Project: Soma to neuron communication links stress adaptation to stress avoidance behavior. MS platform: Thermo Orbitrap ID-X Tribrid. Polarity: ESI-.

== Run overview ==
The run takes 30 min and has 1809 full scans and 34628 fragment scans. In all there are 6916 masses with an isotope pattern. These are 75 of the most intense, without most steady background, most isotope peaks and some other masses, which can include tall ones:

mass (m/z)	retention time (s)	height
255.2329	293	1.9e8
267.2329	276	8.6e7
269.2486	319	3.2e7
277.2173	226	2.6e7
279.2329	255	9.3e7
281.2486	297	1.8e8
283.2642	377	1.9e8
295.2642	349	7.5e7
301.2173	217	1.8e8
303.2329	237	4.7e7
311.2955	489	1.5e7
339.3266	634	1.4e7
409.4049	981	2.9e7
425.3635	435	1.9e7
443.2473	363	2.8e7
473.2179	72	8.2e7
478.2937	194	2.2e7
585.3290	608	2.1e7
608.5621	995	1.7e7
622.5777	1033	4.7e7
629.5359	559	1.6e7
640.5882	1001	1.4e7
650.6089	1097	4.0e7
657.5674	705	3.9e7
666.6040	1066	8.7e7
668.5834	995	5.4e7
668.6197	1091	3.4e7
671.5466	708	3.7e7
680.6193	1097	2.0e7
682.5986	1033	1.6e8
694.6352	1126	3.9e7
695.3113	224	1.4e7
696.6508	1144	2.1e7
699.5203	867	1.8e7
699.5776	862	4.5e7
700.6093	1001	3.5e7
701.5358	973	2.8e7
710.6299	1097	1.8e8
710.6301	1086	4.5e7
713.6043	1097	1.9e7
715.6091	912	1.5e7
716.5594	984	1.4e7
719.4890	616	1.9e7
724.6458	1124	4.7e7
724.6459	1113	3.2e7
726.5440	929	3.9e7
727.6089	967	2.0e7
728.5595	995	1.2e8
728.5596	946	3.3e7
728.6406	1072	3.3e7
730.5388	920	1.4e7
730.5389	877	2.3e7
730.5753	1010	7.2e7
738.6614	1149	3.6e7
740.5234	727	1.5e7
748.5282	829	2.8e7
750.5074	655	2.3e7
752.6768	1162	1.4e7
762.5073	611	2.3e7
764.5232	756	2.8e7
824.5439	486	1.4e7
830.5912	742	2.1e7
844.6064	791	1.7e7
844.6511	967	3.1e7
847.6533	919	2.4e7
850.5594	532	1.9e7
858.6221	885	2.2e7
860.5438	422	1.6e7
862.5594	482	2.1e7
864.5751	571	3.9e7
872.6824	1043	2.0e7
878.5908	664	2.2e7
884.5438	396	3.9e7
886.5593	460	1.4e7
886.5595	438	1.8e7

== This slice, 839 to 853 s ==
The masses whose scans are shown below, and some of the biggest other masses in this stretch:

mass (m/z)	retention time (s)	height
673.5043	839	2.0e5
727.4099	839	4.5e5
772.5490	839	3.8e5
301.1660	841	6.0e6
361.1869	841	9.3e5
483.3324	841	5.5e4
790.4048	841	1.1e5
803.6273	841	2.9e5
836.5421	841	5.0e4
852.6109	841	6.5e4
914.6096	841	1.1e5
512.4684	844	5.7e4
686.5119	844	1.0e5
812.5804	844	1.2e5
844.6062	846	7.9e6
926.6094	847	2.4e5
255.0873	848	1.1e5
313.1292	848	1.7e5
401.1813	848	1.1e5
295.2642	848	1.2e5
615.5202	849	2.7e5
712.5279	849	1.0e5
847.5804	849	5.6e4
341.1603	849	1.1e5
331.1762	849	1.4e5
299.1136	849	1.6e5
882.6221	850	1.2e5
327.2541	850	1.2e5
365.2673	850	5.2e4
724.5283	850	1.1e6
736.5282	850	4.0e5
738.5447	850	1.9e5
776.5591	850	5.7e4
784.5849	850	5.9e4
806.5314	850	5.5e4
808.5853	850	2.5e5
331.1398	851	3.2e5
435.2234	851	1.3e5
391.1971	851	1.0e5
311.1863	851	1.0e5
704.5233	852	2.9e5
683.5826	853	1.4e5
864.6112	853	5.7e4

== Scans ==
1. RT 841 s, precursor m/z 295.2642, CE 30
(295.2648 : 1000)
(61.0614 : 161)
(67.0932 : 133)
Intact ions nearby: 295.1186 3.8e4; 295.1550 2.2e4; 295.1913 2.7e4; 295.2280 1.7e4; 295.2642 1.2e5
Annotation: Ion formula C19H35O2-; adduct and structure open. May be an in-source fragment.

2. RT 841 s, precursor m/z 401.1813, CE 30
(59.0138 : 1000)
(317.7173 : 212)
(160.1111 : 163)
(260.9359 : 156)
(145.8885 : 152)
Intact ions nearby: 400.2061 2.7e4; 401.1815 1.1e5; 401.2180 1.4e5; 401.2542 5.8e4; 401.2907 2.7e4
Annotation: Tentative composition C19H29O9-. Estimated probability 0.80. The spectrum may be mixed.
Fragment ions: 59.0138: C2H3O2-

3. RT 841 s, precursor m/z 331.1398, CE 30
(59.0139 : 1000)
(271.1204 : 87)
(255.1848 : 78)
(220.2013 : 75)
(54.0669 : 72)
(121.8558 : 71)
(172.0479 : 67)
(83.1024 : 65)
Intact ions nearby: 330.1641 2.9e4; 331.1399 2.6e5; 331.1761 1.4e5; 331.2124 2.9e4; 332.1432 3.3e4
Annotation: Tentative composition C15H23O8-. Estimated probability 0.65.
Fragment ions: 59.0139: C2H3O2-

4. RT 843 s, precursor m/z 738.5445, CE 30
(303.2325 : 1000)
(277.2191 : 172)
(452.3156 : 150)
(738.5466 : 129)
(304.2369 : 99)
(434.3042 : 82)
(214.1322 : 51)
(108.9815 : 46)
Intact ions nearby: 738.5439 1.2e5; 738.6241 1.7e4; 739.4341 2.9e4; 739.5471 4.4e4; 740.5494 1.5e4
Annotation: C42H77NO7P-; most likely C42H78NO7P as [M-H]-. No structure assigned. Estimated probability 0.99. Class: Glycerophospholipids.
Fragment ions: 303.2325: C20H31O2- | 434.3042: C22H45NO5P- | 452.3156: C22H47NO6P- | 738.5466: precursor

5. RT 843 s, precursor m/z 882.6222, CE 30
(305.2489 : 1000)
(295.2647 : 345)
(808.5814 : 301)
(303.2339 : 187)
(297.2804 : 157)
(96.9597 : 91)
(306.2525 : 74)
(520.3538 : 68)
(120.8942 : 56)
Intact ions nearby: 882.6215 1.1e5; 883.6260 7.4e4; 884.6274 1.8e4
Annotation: C49H89NO10P-; most likely C47H86NO8P as [M+CH3COO]-. No structure assigned. Estimated probability 0.86. Class: Glycerophospholipids.
Fragment ions: 295.2647: C19H35O2- | 297.2804: C19H37O2- | 303.2339: C20H31O2- | 305.2489: C20H33O2-

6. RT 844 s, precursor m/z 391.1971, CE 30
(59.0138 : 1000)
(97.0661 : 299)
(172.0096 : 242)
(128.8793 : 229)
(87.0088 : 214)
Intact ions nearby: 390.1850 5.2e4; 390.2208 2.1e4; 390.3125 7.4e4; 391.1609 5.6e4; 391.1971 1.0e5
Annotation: Tentative composition C18H31O9-. Estimated probability 0.52.
Fragment ions: 59.0138: C2H3O2- | 87.0088: C3H3O3- | 97.0661: C6H9O-

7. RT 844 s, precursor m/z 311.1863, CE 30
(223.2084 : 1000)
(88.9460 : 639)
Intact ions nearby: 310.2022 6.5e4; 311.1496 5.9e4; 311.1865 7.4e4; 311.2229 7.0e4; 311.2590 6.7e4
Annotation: Ion formula C17H27O5-; adduct and structure open. A better scan would help confirm this. The spectrum may be mixed.

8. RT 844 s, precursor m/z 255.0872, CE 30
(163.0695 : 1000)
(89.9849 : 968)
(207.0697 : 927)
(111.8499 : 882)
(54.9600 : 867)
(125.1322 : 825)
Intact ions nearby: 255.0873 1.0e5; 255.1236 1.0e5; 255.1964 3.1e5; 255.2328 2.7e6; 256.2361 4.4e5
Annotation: Tentative composition C12H15O6-. A better scan would help confirm this. The spectrum may be mixed.

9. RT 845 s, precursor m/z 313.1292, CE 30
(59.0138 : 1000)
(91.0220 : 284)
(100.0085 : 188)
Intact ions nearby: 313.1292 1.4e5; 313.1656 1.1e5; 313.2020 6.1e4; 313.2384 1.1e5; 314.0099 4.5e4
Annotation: Tentative composition C15H21O7-. A better scan would help confirm this. Estimated probability 0.83. The spectrum may be mixed.
Fragment ions: 59.0138: C2H3O2-

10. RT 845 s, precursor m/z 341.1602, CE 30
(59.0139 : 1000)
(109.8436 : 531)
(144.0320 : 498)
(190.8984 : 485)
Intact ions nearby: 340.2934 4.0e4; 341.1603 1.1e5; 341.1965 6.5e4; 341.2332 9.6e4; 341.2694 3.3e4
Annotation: Ion formula C17H25O7-; adduct and structure open. A better scan would help confirm this. The spectrum may be mixed.

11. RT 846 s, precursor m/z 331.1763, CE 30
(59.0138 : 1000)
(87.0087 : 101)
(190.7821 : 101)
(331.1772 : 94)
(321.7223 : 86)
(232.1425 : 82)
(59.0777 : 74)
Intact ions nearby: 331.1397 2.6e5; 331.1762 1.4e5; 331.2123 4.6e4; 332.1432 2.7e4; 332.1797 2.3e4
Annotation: Ion formula C16H27O7-; adduct and structure open. A better scan would help confirm this. Estimated probability 0.96. The spectrum may be mixed.
Fragment ions: 59.0138: C2H3O2- | 87.0087: C3H3O3- | 331.1772: precursor

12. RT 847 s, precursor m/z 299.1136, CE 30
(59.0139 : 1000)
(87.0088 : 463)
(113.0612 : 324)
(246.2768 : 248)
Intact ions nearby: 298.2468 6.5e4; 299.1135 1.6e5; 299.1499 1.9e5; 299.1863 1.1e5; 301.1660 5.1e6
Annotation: Tentative composition C14H19O7-. Estimated probability 0.90. The spectrum may be mixed.
Fragment ions: 59.0139: C2H3O2- | 87.0088: C3H3O3- | 113.0612: C6H9O2- (C8H10O5 lost)

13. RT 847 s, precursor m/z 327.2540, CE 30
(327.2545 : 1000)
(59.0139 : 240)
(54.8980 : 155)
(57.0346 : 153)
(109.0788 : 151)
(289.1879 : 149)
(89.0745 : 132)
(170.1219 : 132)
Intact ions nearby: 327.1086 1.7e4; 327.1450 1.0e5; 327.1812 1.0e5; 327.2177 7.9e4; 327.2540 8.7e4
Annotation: Tentative composition C19H35O4-. The spectrum may be mixed.

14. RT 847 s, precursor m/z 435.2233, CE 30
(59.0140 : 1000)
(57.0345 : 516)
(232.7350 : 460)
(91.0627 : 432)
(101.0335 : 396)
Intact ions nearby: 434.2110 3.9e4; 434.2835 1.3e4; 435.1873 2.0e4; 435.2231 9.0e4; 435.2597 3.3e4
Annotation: Tentative composition C20H35O10-. A better scan would help confirm this. Estimated probability 0.88.
Fragment ions: 57.0345: C3H5O- | 59.0140: C2H3O2-

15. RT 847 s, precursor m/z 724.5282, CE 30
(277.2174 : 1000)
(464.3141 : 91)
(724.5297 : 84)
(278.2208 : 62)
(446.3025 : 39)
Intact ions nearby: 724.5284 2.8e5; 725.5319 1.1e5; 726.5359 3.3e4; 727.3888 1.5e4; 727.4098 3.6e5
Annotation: Lipid PE O-36:4 (C41H76NO7P, [M-H]-); chains and positions are not fixed. Estimated probability 0.92.
Fragment ions: 277.2174: C18H29O2- | 464.3141: C23H47NO6P- | 724.5297: precursor

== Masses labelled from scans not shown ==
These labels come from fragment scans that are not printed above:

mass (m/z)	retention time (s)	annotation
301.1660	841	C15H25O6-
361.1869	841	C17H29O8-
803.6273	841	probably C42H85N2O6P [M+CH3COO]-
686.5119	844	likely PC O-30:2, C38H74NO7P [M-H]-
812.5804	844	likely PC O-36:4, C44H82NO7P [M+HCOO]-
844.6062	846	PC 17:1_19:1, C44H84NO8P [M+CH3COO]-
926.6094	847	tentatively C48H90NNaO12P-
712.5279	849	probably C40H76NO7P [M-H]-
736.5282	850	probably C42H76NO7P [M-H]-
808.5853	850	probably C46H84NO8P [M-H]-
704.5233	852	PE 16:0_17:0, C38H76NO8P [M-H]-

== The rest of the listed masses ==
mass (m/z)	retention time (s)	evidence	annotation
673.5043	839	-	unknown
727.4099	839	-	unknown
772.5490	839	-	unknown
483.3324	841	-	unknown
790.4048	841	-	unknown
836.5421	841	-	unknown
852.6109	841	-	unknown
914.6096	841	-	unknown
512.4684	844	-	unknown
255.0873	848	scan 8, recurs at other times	tentatively C12H15O6- (the spectrum may be mixed) (perhaps background, or a peak's tail)
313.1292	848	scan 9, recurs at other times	tentatively C15H21O7- (the spectrum may be mixed) (perhaps background, or a peak's tail)
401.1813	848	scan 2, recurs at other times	tentatively C19H29O9- (the spectrum may be mixed) (perhaps background, or a peak's tail)
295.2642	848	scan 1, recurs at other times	probably C19H35O2- (perhaps background, or a peak's tail)
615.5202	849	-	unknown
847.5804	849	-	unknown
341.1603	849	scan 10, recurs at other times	probably C17H25O7- (the spectrum may be mixed) (perhaps background, or a peak's tail)
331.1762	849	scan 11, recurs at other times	probably C16H27O7- (the spectrum may be mixed) (perhaps background, or a peak's tail)
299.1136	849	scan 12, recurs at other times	tentatively C14H19O7- (the spectrum may be mixed) (perhaps background, or a peak's tail)
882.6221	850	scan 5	probably C47H86NO8P [M+CH3COO]-
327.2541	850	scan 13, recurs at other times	tentatively C19H35O4- (the spectrum may be mixed) (perhaps background, or a peak's tail)
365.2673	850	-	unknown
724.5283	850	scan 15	PE O-36:4, C41H76NO7P [M-H]-
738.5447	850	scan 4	probably C42H78NO7P [M-H]-
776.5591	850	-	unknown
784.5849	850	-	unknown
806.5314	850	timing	probably [M-H+CH3COONa]- of the molecule that gives 724.5283 (PE O-36:4)
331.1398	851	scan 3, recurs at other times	tentatively C15H23O8- (perhaps background, or a peak's tail)
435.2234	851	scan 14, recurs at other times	tentatively C20H35O10- (perhaps background, or a peak's tail)
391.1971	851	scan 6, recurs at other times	tentatively C18H31O9- (perhaps background, or a peak's tail)
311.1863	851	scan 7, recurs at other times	probably C17H27O5- (the spectrum may be mixed) (perhaps background, or a peak's tail)
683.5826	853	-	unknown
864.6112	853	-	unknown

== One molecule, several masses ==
- At 850 s, 2 masses probably come from one molecule, PE O-36:4 (C41H76NO7P): 724.5283 [M-H]- and 806.5314 [M-H+CH3COONa]-.